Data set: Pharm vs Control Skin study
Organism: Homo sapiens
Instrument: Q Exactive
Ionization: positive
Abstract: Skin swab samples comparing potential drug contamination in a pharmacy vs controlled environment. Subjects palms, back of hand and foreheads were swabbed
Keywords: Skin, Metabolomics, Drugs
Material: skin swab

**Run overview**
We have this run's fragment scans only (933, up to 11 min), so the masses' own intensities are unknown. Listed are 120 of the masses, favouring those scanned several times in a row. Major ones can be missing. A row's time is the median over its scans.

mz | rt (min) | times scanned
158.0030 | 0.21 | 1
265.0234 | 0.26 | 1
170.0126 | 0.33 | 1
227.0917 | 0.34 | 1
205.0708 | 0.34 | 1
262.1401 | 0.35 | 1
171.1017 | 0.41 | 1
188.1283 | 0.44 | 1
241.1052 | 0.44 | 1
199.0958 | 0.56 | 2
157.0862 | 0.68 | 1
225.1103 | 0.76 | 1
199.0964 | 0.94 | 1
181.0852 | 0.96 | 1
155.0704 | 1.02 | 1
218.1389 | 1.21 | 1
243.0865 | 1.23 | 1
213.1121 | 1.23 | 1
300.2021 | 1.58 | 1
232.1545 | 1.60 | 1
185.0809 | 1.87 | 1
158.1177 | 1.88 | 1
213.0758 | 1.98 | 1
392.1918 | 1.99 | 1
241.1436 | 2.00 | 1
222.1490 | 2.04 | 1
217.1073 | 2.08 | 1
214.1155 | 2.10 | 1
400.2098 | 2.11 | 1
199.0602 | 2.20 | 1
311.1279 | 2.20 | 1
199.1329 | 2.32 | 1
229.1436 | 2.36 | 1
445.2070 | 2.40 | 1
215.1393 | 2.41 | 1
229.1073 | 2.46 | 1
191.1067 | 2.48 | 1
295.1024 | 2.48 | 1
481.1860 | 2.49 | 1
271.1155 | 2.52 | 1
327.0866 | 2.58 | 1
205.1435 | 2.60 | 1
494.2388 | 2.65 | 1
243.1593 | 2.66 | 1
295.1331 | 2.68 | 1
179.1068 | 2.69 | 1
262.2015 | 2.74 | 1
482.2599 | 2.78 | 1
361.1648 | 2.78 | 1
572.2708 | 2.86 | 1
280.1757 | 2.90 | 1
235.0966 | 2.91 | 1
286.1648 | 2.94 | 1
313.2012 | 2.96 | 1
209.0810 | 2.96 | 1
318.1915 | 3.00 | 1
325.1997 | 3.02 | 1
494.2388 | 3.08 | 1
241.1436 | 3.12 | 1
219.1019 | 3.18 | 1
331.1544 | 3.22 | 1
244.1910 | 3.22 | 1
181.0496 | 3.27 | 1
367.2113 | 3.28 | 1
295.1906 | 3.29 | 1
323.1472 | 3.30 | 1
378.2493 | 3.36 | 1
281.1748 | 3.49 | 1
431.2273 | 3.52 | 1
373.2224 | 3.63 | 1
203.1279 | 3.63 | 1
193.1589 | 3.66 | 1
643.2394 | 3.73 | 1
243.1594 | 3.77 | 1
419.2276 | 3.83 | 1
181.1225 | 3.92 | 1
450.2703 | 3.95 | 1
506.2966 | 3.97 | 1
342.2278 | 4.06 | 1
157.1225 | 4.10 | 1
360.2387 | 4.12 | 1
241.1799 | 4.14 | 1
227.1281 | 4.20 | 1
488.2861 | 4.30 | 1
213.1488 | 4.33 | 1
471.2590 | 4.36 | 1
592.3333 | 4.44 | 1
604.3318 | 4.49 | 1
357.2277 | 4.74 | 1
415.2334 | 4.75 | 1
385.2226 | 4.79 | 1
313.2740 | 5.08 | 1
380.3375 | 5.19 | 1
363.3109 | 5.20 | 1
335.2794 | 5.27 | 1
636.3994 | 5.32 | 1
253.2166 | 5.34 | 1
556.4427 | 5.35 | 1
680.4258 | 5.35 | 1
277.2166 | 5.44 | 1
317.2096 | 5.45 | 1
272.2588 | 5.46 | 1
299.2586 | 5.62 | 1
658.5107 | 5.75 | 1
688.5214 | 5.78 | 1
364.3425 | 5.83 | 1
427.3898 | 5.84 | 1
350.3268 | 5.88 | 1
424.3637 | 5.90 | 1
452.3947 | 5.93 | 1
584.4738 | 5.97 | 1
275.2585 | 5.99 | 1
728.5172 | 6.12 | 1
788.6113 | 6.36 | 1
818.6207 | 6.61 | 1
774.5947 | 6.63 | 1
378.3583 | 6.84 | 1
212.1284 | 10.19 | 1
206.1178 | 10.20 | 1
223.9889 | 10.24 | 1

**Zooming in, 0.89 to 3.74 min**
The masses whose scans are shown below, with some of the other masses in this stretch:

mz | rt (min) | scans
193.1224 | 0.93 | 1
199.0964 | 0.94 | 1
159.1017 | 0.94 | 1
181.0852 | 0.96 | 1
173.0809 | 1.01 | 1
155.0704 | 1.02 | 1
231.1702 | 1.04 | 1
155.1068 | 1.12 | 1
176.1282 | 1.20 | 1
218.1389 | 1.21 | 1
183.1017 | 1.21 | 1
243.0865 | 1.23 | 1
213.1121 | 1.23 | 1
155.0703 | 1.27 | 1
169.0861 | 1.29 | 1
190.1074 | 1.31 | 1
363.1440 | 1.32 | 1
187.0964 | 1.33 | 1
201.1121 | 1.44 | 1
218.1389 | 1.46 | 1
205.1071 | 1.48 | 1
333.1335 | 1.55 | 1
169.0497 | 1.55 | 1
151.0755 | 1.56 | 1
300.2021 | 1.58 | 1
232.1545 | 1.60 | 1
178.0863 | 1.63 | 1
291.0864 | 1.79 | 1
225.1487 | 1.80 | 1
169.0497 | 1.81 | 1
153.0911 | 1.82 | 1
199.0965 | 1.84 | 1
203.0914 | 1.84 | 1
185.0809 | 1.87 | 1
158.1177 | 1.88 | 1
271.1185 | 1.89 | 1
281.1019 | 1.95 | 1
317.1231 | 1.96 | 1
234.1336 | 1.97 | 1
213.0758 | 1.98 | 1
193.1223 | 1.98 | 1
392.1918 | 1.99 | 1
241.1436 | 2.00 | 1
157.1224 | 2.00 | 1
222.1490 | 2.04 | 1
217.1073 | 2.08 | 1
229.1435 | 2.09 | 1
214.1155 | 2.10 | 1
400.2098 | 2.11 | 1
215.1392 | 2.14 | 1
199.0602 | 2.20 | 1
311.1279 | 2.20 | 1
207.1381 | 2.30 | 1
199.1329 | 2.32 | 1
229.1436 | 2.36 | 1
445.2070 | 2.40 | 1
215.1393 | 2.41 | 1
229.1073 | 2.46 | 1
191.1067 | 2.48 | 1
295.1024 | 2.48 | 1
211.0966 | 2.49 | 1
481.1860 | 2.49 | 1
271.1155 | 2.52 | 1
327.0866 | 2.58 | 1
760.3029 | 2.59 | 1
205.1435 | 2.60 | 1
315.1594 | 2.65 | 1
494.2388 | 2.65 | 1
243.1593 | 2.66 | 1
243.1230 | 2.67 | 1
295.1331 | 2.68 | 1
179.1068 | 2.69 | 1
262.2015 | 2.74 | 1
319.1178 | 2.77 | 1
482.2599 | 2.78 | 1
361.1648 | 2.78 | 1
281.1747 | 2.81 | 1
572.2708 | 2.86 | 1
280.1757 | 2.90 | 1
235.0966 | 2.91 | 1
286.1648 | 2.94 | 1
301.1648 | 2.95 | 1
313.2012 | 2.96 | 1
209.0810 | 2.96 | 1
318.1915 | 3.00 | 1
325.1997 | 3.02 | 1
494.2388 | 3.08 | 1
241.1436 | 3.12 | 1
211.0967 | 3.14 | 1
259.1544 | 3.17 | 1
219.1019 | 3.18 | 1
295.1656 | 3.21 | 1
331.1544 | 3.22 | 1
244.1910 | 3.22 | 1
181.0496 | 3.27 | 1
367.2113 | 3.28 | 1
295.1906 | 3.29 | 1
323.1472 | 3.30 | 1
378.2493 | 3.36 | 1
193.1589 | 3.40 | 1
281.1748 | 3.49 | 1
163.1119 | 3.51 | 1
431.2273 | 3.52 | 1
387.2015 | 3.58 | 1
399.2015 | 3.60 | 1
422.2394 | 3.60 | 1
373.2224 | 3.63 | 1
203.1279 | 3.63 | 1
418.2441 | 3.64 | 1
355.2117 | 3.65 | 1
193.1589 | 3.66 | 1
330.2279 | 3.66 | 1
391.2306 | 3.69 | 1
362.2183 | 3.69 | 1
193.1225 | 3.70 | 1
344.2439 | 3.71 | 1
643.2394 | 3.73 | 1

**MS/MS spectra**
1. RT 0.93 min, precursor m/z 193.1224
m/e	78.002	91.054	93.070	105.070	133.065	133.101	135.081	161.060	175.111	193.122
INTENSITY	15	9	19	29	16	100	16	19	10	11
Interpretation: The ion is C12H17O2+.
Structure candidates for C12H18O3 [M+H-H2O]+, most likely first: Jasmonic acid, CCC=CCC1C(=O)CCC1CC(=O)O, p=10%; something else, p=90%
Fragment ions: 91.054: C7H7+; 93.070: C7H9+; 105.070: C8H9+ loss of C4H8O2; 133.065: C9H9O+ loss of C3H8O; 133.101: C10H13+ loss of C2H4O2; 135.081: C9H11O+ loss of C3H6O; 175.111: C12H15O+ loss of H2O; 193.122: precursor

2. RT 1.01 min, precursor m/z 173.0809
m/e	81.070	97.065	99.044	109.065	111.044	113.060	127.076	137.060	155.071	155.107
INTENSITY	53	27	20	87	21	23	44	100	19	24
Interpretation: The ion is C8H13O4+.
Fragment ions: 81.070: C6H9+ loss of C2H4O4; 97.065: C6H9O+ loss of C2H4O3; 99.044: C5H7O2+ loss of C3H6O2; 109.065: C7H9O+ loss of CH2O2 + H2O; 111.044: C6H7O2+ loss of C2H6O2; 113.060: C6H9O2+ loss of C2H4O2; 127.076: C7H11O2+ loss of CH2O2; 137.060: C8H9O2+ loss of 2 H2O; 155.071: C8H11O3+ loss of H2O

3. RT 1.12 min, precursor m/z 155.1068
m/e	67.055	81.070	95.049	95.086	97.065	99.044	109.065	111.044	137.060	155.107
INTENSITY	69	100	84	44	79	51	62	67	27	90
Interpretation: Likely formula C9H14O2 ([M+H]+, ion C9H15O2+).
Fragment ions: 67.055: C5H7+ loss of C4H8O2; 81.070: C6H9+ loss of C3H6O2; 95.049: C6H7O+ loss of C3H8O; 95.086: C7H11+ loss of C2H4O2; 97.065: C6H9O+ loss of C3H6O; 99.044: C5H7O2+ loss of C4H8; 109.065: C7H9O+ loss of C2H6O; 111.044: C6H7O2+ loss of C3H8; 155.107: precursor

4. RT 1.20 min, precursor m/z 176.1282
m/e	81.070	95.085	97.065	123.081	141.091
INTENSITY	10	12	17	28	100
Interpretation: Likely formula C8H14O3 ([M+NH4]+, ion C8H18NO3+).
Fragment ions: 81.070: C6H9+; 95.085: C7H11+; 97.065: C6H9O+; 123.081: C8H11O+ loss of 2 H2O + NH3; 141.091: C8H13O2+ loss of H2O + NH3

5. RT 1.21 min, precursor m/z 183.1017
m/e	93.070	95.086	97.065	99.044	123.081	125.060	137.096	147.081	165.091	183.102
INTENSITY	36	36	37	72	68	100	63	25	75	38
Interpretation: The ion is C10H15O3+.
Fragment ions: 93.070: C7H9+ loss of C3H6O3; 95.086: C7H11+ loss of C3H4O3; 97.065: C6H9O+ loss of C4H6O2; 99.044: C5H7O2+ loss of C5H8O; 123.081: C8H11O+ loss of C2H4O2; 125.060: C7H9O2+ loss of C3H6O; 137.096: C9H13O+ loss of CH2O2; 147.081: C10H11O+ loss of 2 H2O; 165.091: C10H13O2+ loss of H2O; 183.102: precursor

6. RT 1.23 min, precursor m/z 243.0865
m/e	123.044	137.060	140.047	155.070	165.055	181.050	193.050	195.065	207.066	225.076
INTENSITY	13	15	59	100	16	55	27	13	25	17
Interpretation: Likely formula C11H14O6 ([M+H]+, ion C11H15O6+). Class: Organooxygen compounds.
Structure candidates for C11H14O6 [M+H]+, most likely first: 2,3-dihydroxy-1-(4-hydroxy-3,5-dimethoxyphenyl)propan-1-one, COc1cc(C(=O)C(O)CO)cc(OC)c1O, p=48%; methyl 2-hydroxy-2-(4-hydroxy-3,5-dimethoxyphenyl)acetate, COC(=O)C(O)c1cc(OC)c(O)c(OC)c1, p=4%; something else, p=48%
Fragment ions: 123.044: C7H7O2+; 137.060: C8H9O2+; 140.047: C7H8O3+•; 155.070: C8H11O3+ loss of C3H4O3; 165.055: C9H9O3+ loss of C2H6O3; 181.050: C9H9O4+ loss of C2H6O2; 193.050: C10H9O4+; 195.065: C10H11O4+ loss of CH4O2; 207.066: C11H11O4+ loss of 2 H2O; 225.076: C11H13O5+ loss of H2O

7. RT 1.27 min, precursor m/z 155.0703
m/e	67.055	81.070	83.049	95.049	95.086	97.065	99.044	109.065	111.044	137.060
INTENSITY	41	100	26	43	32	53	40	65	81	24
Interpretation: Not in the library, but it fragments like 2-(hydroxymethyl)benzoic acid (O=C(O)c1ccccc1CO) offset by +2.0157 = +H2. Formula C8H10O3, [M+H]+. Reads as two more hydrogens (a reduced form). The formula is firmer than the structure.
Fragment ions: 67.055: C5H7+ loss of C3H4O3; 81.070: C6H9+ loss of C2H2O3; 83.049: C5H7O+ loss of C3H4O2; 95.049: C6H7O+ loss of C2H4O2; 97.065: C6H9O+ loss of C2H2O2; 99.044: C5H7O2+ loss of C3H4O; 109.065: C7H9O+ loss of CH2O2; 111.044: C6H7O2+ loss of C2H4O; 137.060: C8H9O2+ loss of H2O

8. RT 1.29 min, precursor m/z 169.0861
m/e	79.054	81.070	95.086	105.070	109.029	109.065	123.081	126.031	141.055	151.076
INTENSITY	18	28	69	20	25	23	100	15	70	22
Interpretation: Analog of Terrein (CCCC1CC(=O)C(=O)C1=O); mass difference +14.0157, +CH2. That gives C9H12O3 ([M+H]+). The scaffold is a hypothesis.
Fragment ions: 79.054: C6H7+ loss of C3H6O3; 81.070: C6H9+ loss of C3H4O3; 95.086: C7H11+ loss of C2H2O3; 105.070: C8H9+ loss of CH2O2 + H2O; 109.029: C6H5O2+ loss of C3H8O; 109.065: C7H9O+ loss of C2H4O2; 123.081: C8H11O+ loss of CH2O2; 151.076: C9H11O2+ loss of H2O

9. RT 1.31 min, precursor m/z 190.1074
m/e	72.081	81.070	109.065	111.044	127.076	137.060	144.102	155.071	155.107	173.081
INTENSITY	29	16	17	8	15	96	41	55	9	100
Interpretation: The ion is C8H16NO4+. Class: Carboxylic acids and derivatives.
Fragment ions: 72.081: C4H10N+; 81.070: C6H9+; 109.065: C7H9O+; 111.044: C6H7O2+; 127.076: C7H11O2+ loss of CH5NO2; 137.060: C8H9O2+ loss of 2 H2O + NH3; 144.102: C7H14NO2+ loss of CH2O2; 155.071: C8H11O3+ loss of H2O + NH3; 173.081: C8H13O4+ loss of NH3

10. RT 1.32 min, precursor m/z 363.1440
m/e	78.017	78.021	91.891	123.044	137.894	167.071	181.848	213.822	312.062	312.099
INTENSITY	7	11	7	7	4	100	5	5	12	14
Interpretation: Likely formula C19H22O7 ([M+H]+, ion C19H23O7+).
Fragment ions: 123.044: C7H7O2+; 167.071: C9H11O3+; 312.099: C18H16O5+•

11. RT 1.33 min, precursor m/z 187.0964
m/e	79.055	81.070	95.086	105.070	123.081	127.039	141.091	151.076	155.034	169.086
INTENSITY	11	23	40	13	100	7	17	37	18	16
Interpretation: Likely formula C9H14O4 ([M+H]+, ion C9H15O4+).
Fragment ions: 79.055: C6H7+; 81.070: C6H9+; 95.086: C7H11+ loss of C2H4O4; 105.070: C8H9+; 123.081: C8H11O+ loss of CH2O2 + H2O; 127.039: C6H7O3+ loss of C3H8O; 141.091: C8H13O2+ loss of CH2O2; 151.076: C9H11O2+ loss of 2 H2O; 169.086: C9H13O3+ loss of H2O

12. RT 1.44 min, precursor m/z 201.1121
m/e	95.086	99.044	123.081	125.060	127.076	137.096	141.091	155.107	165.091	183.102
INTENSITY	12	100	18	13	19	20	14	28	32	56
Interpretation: Likely formula C10H16O4 ([M+H]+, ion C10H17O4+).
Structure candidates for C10H16O4 [M+H]+, most likely first: 6,9-dioxo-decanoic acid, CC(=O)CCC(=O)CCCCC(=O)O, p=31%; something else, p=69%
Fragment ions: 95.086: C7H11+; 99.044: C5H7O2+; 123.081: C8H11O+ loss of C2H6O3; 125.060: C7H9O2+ loss of C3H8O2; 127.076: C7H11O2+ loss of C3H6O2; 137.096: C9H13O+ loss of CH2O2 + H2O; 141.091: C8H13O2+ loss of C2H4O2; 155.107: C9H15O2+ loss of CH2O2; 165.091: C10H13O2+ loss of 2 H2O; 183.102: C10H15O3+ loss of H2O

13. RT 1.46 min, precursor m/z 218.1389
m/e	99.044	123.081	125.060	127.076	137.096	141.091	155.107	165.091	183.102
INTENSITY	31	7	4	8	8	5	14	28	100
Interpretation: Appears at about the same time as scan 12, and the two masses fit one molecule, C10H16O4, as [M+H]+ there and [M+NH4]+ here. So this ion is probably C10H20NO4+.
Structure candidates for C10H16O4 [M+NH4]+, most likely first: 6,9-dioxo-decanoic acid, CC(=O)CCC(=O)CCCCC(=O)O, p=18%; something else, p=82%
Fragment ions: 99.044: C5H7O2+; 123.081: C8H11O+; 125.060: C7H9O2+; 127.076: C7H11O2+ loss of C3H9NO2; 137.096: C9H13O+; 141.091: C8H13O2+ loss of C2H7NO2; 155.107: C9H15O2+ loss of CH5NO2; 165.091: C10H13O2+ loss of 2 H2O + NH3; 183.102: C10H15O3+ loss of H2O + NH3

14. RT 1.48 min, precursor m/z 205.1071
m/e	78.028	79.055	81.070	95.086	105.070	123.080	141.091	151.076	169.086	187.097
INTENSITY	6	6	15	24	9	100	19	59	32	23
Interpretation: Likely formula C9H16O5 ([M+H]+, ion C9H17O5+).
Fragment ions: 79.055: C6H7+; 81.070: C6H9+; 95.086: C7H11+; 105.070: C8H9+; 123.080: C8H11O+; 141.091: C8H13O2+ loss of CH2O2 + H2O; 151.076: C9H11O2+ loss of 3 H2O; 169.086: C9H13O3+ loss of 2 H2O; 187.097: C9H15O4+ loss of H2O

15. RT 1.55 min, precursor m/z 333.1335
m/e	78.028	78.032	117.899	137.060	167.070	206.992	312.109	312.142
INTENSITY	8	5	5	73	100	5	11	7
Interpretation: The ion is C18H21O6+.
Fragment ions: 137.060: C8H9O2+; 167.070: C9H11O3+

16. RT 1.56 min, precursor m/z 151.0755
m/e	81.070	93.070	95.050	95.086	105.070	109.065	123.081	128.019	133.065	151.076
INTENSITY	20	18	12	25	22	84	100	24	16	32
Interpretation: The ion is C9H11O2+.
Fragment ions: 81.070: C6H9+ loss of C3H2O2; 93.070: C7H9+ loss of C2H2O2; 95.050: C6H7O+ loss of C3H4O; 95.086: C7H11+ loss of C2O2; 105.070: C8H9+ loss of CH2O2; 109.065: C7H9O+ loss of C2H2O; 123.081: C8H11O+ loss of CO; 133.065: C9H9O+ loss of H2O; 151.076: precursor

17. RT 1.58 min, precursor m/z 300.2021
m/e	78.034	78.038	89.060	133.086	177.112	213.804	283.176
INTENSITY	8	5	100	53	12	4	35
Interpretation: Hexaethylene glycol, OCCOCCOCCOCCOCCOCCO; C12H26O7, [M+NH4]+. No standard was run. Class: Organooxygen compounds.
Structure candidates for C12H26O7 [M+NH4]+, most likely first: Hexaethylene glycol, OCCOCCOCCOCCOCCOCCO, p=93%; something else, p=7%
Fragment ions: 89.060: C4H9O2+ from *CCOCCO; 133.086: C6H13O3+ from *CCOCCOCCO; 283.176: C12H27O7+ loss of NH3

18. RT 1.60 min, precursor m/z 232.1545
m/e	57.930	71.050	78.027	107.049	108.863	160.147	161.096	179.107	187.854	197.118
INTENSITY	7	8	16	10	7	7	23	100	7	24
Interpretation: Likely formula C11H18O4 ([M+NH4]+, ion C11H22NO4+).
Fragment ions: 71.050: C4H7O+; 107.049: C7H7O+; 161.096: C11H13O+; 179.107: C11H15O2+ loss of 2 H2O + NH3; 197.118: C11H17O3+ loss of H2O + NH3

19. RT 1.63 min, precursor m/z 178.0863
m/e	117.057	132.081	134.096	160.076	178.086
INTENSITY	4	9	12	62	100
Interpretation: Likely formula C10H11NO2 ([M+H]+, ion C10H12NO2+).
Structure candidates for C10H11NO2 [M+H]+, most likely first: CN1CC23CC1C=CC2=CC(=O)O3, p=6%; 3-(methylaminomethyl)-3H-2-benzofuran-1-one, CNCC1OC(=O)c2ccccc21, p=6%; something else, p=88%
Fragment ions: 132.081: C9H10N+ loss of CH2O2; 134.096: C9H12N+ loss of CO2; 160.076: C10H10NO+ loss of H2O; 178.086: precursor

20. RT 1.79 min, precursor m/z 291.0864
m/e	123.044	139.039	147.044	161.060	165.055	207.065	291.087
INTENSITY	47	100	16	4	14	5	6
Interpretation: [M+H]+, C15H14O6, Oc1cc(O)c2c(c1)OC(c1ccc(O)c(O)c1)C(O)C2, epicatechin [level 2] Could also be 3`,4,4`,5,7-Pentahydroxyflavan (Oc1cc(O)c2c(c1)OC(c1ccc(O)c(O)c1)CC2O). Belongs to Flavonoids.
Fragment ions: 123.044: C7H7O2+; 139.039: C7H7O3+; 147.044: C9H7O2+; 161.060: C10H9O2+; 165.055: C9H9O3+; 207.065: C11H11O4+ loss of C4H4O2; 291.087: precursor

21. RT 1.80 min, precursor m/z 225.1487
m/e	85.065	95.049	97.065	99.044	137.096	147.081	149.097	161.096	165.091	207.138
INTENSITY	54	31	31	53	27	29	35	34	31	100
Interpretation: Likely formula C13H20O3 ([M+H]+, ion C13H21O3+).
Fragment ions: 85.065: C5H9O+; 95.049: C6H7O+; 97.065: C6H9O+; 99.044: C5H7O2+; 137.096: C9H13O+ loss of C4H8O2; 147.081: C10H11O+; 149.097: C10H13O+ loss of C3H8O2; 161.096: C11H13O+; 165.091: C10H13O2+ loss of C3H8O; 207.138: C13H19O2+ loss of H2O

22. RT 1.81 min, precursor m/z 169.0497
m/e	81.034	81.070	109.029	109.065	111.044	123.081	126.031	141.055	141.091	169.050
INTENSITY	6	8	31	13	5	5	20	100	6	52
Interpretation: The ion is C8H9O4+.
Fragment ions: 81.034: C5H5O+ loss of C3H4O3; 81.070: C6H9+ loss of C2O4; 109.029: C6H5O2+ loss of C2H4O2; 111.044: C6H7O2+ loss of C2H2O2; 126.031: C6H6O3+•; 141.055: C7H9O3+ loss of CO; 169.050: precursor

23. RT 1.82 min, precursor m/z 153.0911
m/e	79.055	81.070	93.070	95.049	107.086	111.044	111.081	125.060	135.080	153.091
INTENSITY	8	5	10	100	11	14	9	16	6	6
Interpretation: The ion is C9H13O2+.
Fragment ions: 79.055: C6H7+ loss of C3H6O2; 81.070: C6H9+ loss of C3H4O2; 93.070: C7H9+ loss of C2H4O2; 95.049: C6H7O+ loss of C3H6O; 107.086: C8H11+ loss of CH2O2; 111.044: C6H7O2+ loss of C3H6; 111.081: C7H11O+ loss of C2H2O; 125.060: C7H9O2+ loss of C2H4; 135.080: C9H11O+ loss of H2O; 153.091: precursor

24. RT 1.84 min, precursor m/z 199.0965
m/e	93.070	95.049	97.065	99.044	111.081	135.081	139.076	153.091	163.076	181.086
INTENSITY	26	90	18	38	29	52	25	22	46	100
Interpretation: Likely formula C10H14O4 ([M+H]+, ion C10H15O4+).
Fragment ions: 93.070: C7H9+; 95.049: C6H7O+; 97.065: C6H9O+; 99.044: C5H7O2+; 111.081: C7H11O+ loss of C3H4O3; 135.081: C9H11O+ loss of CH2O2 + H2O; 139.076: C8H11O2+ loss of C2H4O2; 153.091: C9H13O2+ loss of CH2O2; 163.076: C10H11O2+ loss of 2 H2O; 181.086: C10H13O3+ loss of H2O

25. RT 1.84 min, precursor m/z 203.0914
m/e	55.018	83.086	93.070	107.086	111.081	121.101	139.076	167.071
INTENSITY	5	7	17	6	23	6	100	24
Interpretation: Likely formula C9H14O5 ([M+H]+, ion C9H15O5+).
Fragment ions: 55.018: C3H3O+; 83.086: C6H11+; 93.070: C7H9+; 107.086: C8H11+ loss of CH4O5; 111.081: C7H11O+ loss of C2H4O4; 139.076: C8H11O2+ loss of CH2O2 + H2O; 167.071: C9H11O3+ loss of 2 H2O

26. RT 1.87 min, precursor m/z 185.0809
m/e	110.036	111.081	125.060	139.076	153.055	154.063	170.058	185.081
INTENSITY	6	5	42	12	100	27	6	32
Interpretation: Putatively 3,4,5-Trimethoxyphenol (C9H12O4, [M+H]+): COc1c(OC)cc(O)cc1OC. (Phenols).
Fragment ions: 125.060: C7H9O2+ loss of C2H4O2; 153.055: C8H9O3+ loss of CH4O; 154.063: C8H10O3+•; 185.081: precursor

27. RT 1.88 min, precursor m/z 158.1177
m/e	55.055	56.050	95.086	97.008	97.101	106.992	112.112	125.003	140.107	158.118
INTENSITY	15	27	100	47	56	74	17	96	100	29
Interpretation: The ion is C8H16NO2+.
Fragment ions: 55.055: C4H7+; 56.050: C3H6N+; 95.086: C7H11+ loss of CH5NO2; 97.101: C7H13+ loss of CH3NO2; 112.112: C7H14N+ loss of CH2O2; 140.107: C8H14NO+ loss of H2O; 158.118: precursor

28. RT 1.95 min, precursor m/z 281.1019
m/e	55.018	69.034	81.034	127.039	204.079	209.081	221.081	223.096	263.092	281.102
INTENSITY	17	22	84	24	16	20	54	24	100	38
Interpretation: The ion is C14H17O6+.
Fragment ions: 55.018: C3H3O+; 69.034: C4H5O+; 81.034: C5H5O+; 127.039: C6H7O3+; 204.079: C12H12O3+•; 209.081: C11H13O4+ loss of C3H4O2; 221.081: C12H13O4+ loss of C2H4O2; 223.096: C12H15O4+ loss of C2H2O2; 263.092: C14H15O5+ loss of H2O; 281.102: precursor

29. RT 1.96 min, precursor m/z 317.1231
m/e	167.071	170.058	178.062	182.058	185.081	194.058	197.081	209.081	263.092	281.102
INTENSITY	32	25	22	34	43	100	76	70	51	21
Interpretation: Likely formula C14H20O8 ([M+H]+, ion C14H21O8+).
Fragment ions: 167.071: C9H11O3+; 170.058: C8H10O4+•; 178.062: C10H10O3+•; 182.058: C9H10O4+•; 185.081: C9H13O4+; 194.058: C10H10O4+•; 197.081: C10H13O4+; 209.081: C11H13O4+; 263.092: C14H15O5+ loss of 3 H2O; 281.102: C14H17O6+ loss of 2 H2O

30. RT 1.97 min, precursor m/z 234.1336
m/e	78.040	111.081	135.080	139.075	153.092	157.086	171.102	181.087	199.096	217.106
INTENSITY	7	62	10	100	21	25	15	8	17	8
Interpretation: Likely formula C10H16O5 ([M+NH4]+, ion C10H20NO5+).
Fragment ions: 111.081: C7H11O+; 135.080: C9H11O+; 139.075: C8H11O2+; 153.092: C9H13O2+; 157.086: C8H13O3+ loss of C2H7NO2; 171.102: C9H15O3+ loss of CH5NO2; 181.087: C10H13O3+ loss of 2 H2O + NH3; 199.096: C10H15O4+ loss of H2O + NH3

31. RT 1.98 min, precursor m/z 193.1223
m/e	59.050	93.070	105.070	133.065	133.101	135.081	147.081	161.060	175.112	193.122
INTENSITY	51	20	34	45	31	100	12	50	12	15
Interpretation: The ion is C12H17O2+.
Fragment ions: 59.050: C3H7O+; 93.070: C7H9+; 105.070: C8H9+ loss of C4H8O2; 133.065: C9H9O+ loss of C3H8O; 133.101: C10H13+ loss of C2H4O2; 135.081: C9H11O+ loss of C3H6O; 147.081: C10H11O+ loss of C2H6O; 175.112: C12H15O+ loss of H2O; 193.122: precursor

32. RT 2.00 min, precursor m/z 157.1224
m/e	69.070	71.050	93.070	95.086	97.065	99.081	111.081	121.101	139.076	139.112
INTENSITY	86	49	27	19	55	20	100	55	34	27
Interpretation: Likely formula C9H16O2 ([M+H]+, ion C9H17O2+).
Structure candidates for C9H16O2 [M+H]+, most likely first: 2-methyloctane-4,5-dione, CCCC(=O)C(=O)CC(C)C, p=8%; 4-Hydroxynonenal, CCCCCC(O)C=CC=O, p=4%; something else, p=88%
Fragment ions: 69.070: C5H9+ loss of C4H8O2; 71.050: C4H7O+ loss of C5H10O; 93.070: C7H9+; 95.086: C7H11+ loss of C2H6O2; 97.065: C6H9O+ loss of C3H8O; 99.081: C6H11O+ loss of C3H6O; 111.081: C7H11O+ loss of C2H6O; 121.101: C9H13+ loss of 2 H2O; 139.112: C9H15O+ loss of H2O

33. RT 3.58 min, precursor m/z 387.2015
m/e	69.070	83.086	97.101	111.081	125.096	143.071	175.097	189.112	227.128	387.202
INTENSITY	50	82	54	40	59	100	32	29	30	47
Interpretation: Likely formula C19H30O8 ([M+H]+, ion C19H31O8+).
Fragment ions: 69.070: C5H9+; 83.086: C6H11+; 97.101: C7H13+; 111.081: C7H11O+; 125.096: C8H13O+; 143.071: C7H11O3+; 175.097: C8H15O4+; 189.112: C9H17O4+; 227.128: C12H19O4+; 387.202: precursor

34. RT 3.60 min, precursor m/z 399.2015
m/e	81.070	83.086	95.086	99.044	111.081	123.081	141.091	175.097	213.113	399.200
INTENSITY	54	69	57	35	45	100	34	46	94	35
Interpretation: Ion formula probably C20H31O8+.
Fragment ions: 81.070: C6H9+; 83.086: C6H11+; 95.086: C7H11+; 99.044: C5H7O2+; 111.081: C7H11O+; 123.081: C8H11O+; 141.091: C8H13O2+; 175.097: C8H15O4+; 213.113: C11H17O4+; 399.200: precursor

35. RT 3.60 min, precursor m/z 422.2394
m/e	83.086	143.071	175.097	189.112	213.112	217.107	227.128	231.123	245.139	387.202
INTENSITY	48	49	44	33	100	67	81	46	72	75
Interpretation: Ion formula probably C19H36NO9+.
Fragment ions: 83.086: C6H11+; 143.071: C7H11O3+; 175.097: C8H15O4+; 189.112: C9H17O4+; 213.112: C11H17O4+; 217.107: C10H17O5+; 227.128: C12H19O4+; 231.123: C11H19O5+; 245.139: C12H21O5+; 387.202: C19H31O8+ loss of H2O + NH3

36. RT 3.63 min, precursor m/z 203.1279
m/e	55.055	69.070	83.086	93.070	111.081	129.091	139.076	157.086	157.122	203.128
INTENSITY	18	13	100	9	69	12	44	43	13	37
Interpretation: [M+H]+ of C10H18O4; best candidate, uncertain: 8-ethoxy-8-oxooctanoic acid, CCOC(=O)CCCCCCC(=O)O. Class: Fatty Acyls.
Structure candidates for C10H18O4 [M+H]+, most likely first: 8-ethoxy-8-oxooctanoic acid, CCOC(=O)CCCCCCC(=O)O, p=69%; Sebacic acid, O=C(O)CCCCCCCCC(=O)O, p=4%; something else, p=27%
Fragment ions: 55.055: C4H7+; 69.070: C5H9+; 83.086: C6H11+; 93.070: C7H9+; 111.081: C7H11O+ loss of C3H8O3; 129.091: C7H13O2+ loss of C3H6O2; 139.076: C8H11O2+; 157.086: C8H13O3+ loss of C2H6O; 157.122: C9H17O2+ loss of CH2O2; 203.128: precursor

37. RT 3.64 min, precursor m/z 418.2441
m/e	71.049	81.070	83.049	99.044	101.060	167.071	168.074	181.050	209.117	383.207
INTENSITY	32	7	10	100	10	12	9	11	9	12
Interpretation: Likely formula C20H32O8 ([M+NH4]+, ion C20H36NO8+).
Fragment ions: 71.049: C4H7O+; 81.070: C6H9+; 83.049: C5H7O+; 99.044: C5H7O2+; 101.060: C5H9O2+; 167.071: C9H11O3+; 181.050: C9H9O4+; 209.117: C12H17O3+; 383.207: C20H31O7+ loss of H2O + NH3

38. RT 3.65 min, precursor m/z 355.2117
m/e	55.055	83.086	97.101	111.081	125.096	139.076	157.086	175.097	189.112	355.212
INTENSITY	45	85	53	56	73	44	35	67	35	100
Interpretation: Ion formula probably C19H31O6+.
Fragment ions: 55.055: C4H7+; 83.086: C6H11+; 97.101: C7H13+; 111.081: C7H11O+; 125.096: C8H13O+; 139.076: C8H11O2+; 157.086: C8H13O3+; 175.097: C8H15O4+; 189.112: C9H17O4+; 355.212: precursor

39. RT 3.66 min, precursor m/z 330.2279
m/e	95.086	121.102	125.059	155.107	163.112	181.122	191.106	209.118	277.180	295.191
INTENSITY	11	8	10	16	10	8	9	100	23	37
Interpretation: Likely formula C17H28O5 ([M+NH4]+, ion C17H32NO5+). Some main peaks are unassigned, so the spectrum may be mixed.

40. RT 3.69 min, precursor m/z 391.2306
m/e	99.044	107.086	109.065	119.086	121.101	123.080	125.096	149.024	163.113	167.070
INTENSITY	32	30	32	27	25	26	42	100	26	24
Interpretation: Ranked ion formulas (unconfirmed): C23H35O3S+, score 0.19. Fragments with one fitting formula: 125.096 C8H13O+, 123.080 C8H11O+, 121.101 C9H13+, 109.065 C7H9O+, 107.086 C8H11+, 99.044 C5H7O2+.

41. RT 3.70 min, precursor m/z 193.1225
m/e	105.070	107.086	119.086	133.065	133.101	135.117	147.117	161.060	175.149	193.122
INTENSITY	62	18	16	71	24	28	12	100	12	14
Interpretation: The ion is C12H17O2+.
Fragment ions: 105.070: C8H9+ loss of C4H8O2; 107.086: C8H11+ loss of C4H6O2; 119.086: C9H11+ loss of C3H6O2; 133.065: C9H9O+ loss of C3H8O; 133.101: C10H13+ loss of C2H4O2; 135.117: C10H15+ loss of C2H2O2; 147.117: C11H15+ loss of CH2O2; 193.122: precursor

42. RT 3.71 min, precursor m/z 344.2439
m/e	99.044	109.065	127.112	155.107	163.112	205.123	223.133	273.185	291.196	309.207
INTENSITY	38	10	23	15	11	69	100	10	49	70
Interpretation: Likely formula C18H30O5 ([M+NH4]+, ion C18H34NO5+).
Fragment ions: 99.044: C5H7O2+; 109.065: C7H9O+; 127.112: C8H15O+; 155.107: C9H15O2+; 163.112: C11H15O+; 273.185: C18H25O2+; 291.196: C18H27O3+ loss of 2 H2O + NH3; 309.207: C18H29O4+ loss of H2O + NH3

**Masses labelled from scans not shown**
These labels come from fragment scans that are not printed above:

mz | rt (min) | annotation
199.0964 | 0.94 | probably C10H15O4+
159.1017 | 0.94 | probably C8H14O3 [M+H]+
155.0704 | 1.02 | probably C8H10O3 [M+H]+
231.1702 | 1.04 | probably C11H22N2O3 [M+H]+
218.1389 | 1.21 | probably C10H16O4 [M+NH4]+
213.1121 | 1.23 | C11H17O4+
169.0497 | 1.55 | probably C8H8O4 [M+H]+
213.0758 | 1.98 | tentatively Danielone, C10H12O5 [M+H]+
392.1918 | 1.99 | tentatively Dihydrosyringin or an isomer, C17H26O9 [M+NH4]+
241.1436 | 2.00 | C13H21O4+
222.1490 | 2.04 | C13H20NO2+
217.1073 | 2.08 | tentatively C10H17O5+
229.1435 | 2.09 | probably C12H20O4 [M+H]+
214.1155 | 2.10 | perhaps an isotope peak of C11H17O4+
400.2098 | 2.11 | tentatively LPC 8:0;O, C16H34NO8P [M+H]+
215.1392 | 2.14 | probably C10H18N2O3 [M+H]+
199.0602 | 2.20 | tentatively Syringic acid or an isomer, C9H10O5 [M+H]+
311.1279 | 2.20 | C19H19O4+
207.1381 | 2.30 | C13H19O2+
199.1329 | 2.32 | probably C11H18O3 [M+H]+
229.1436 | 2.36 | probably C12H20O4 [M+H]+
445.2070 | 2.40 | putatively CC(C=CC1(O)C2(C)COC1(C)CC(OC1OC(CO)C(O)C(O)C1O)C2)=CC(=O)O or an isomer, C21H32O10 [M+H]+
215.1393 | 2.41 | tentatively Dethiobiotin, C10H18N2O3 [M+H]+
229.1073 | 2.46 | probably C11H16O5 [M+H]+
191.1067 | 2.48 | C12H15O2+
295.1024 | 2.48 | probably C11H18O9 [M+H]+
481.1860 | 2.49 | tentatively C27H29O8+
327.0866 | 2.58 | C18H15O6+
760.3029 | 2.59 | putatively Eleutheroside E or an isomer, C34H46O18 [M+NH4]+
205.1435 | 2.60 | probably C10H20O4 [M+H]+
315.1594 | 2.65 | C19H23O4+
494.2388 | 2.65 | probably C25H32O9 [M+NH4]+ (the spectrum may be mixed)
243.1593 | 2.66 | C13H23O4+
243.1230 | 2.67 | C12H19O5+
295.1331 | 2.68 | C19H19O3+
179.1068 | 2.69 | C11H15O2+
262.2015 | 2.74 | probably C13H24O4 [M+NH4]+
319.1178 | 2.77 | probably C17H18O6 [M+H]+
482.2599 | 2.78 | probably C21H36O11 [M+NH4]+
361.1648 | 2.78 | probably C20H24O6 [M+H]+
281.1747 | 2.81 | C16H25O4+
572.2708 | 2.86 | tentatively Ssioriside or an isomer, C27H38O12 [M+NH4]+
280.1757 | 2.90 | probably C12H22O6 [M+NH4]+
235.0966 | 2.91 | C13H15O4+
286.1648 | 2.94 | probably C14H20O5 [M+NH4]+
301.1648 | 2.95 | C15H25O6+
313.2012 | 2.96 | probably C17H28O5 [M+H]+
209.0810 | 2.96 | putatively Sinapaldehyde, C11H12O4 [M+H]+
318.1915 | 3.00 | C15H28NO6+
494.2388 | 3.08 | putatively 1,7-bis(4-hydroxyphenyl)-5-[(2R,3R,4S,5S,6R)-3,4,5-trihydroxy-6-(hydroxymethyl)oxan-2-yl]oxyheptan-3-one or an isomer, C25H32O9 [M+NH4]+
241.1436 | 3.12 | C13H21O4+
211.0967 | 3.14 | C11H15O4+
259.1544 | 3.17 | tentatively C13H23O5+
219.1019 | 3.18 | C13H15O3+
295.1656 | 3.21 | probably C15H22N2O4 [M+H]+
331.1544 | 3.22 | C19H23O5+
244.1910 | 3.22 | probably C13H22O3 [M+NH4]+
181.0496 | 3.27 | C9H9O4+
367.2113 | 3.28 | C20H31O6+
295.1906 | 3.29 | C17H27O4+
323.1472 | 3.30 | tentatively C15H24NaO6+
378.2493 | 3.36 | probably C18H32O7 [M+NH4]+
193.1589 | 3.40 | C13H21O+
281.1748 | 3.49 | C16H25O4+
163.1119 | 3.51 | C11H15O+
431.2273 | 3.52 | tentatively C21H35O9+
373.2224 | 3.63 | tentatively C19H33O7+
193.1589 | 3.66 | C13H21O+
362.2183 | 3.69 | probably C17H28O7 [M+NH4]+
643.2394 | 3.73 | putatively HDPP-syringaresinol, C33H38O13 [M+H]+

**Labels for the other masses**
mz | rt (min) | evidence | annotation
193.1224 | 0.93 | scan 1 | C12H17O2+
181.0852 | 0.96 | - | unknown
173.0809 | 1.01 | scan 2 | C8H13O4+
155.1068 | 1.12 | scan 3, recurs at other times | probably C9H14O2 [M+H]+ (perhaps background, or a peak's tail)
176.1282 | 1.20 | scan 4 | probably C8H14O3 [M+NH4]+
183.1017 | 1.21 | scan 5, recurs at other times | C10H15O3+ (perhaps background, or a peak's tail)
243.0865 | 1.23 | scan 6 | probably C11H14O6 [M+H]+
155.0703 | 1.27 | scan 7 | probably C8H10O3 [M+H]+
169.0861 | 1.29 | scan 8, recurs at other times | probably C9H12O3 [M+H]+ (perhaps background, or a peak's tail)
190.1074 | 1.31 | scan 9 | C8H16NO4+
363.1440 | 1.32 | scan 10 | probably C19H22O7 [M+H]+
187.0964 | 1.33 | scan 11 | probably C9H14O4 [M+H]+
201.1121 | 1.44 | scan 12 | probably C10H16O4 [M+H]+
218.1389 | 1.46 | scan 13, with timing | probably [M+NH4]+ of the molecule that gives 201.1121 (C10H16O4)
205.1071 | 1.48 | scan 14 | probably C9H16O5 [M+H]+
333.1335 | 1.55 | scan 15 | C18H21O6+
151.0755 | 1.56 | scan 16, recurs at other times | C9H11O2+ (perhaps background, or a peak's tail)
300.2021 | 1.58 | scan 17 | Hexaethylene glycol, C12H26O7 [M+NH4]+, usually a lab contaminant
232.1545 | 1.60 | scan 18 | probably C11H18O4 [M+NH4]+
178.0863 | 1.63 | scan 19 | probably C10H11NO2 [M+H]+
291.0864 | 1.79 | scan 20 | putatively epicatechin or an isomer, C15H14O6 [M+H]+
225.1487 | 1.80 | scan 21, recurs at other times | probably C13H20O3 [M+H]+ (perhaps background, or a peak's tail)
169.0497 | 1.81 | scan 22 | C8H9O4+
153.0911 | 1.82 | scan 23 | C9H13O2+
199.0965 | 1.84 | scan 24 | probably C10H14O4 [M+H]+
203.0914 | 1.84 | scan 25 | probably C9H14O5 [M+H]+
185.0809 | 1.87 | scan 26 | putatively 3,4,5-Trimethoxyphenol, C9H12O4 [M+H]+
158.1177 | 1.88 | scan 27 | C8H16NO2+
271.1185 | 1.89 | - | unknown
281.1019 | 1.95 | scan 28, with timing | probably [M+H-2H2O]+ of the molecule that gives 317.1231 (C14H20O8)
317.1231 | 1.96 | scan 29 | probably C14H20O8 [M+H]+
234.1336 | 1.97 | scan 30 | probably C10H16O5 [M+NH4]+
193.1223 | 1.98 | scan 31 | C12H17O2+
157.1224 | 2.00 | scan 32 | probably C9H16O2 [M+H]+
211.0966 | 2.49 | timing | probably [M+H-H2O]+ of the molecule that gives 229.1073 (C11H16O5)
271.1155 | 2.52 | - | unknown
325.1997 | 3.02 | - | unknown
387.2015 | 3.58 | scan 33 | probably C19H30O8 [M+H]+
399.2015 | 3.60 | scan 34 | tentatively C20H31O8+
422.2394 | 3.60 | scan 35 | tentatively C19H36NO9+
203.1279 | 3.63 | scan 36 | tentatively 8-ethoxy-8-oxooctanoic acid, C10H18O4 [M+H]+
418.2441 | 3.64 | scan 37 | probably C20H32O8 [M+NH4]+
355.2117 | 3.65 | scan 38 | tentatively C19H31O6+
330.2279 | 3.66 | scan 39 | probably C17H28O5 [M+NH4]+ (the spectrum may be mixed)
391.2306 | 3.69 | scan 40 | unknown
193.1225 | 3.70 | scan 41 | C12H17O2+
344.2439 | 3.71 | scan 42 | probably C18H30O5 [M+NH4]+

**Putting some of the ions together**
- At 1.44 min, 2 masses probably come from one molecule, C10H16O4: 201.1121 [M+H]+ and 218.1389 [M+NH4]+.
- At 1.96 min, 2 masses probably come from one molecule, C14H20O8: 317.1231 [M+H]+ and 281.1019 [M+H-2H2O]+.
- At 2.46 min, 2 masses probably come from one molecule, C11H16O5: 229.1073 [M+H]+ and 211.0966 [M+H-H2O]+.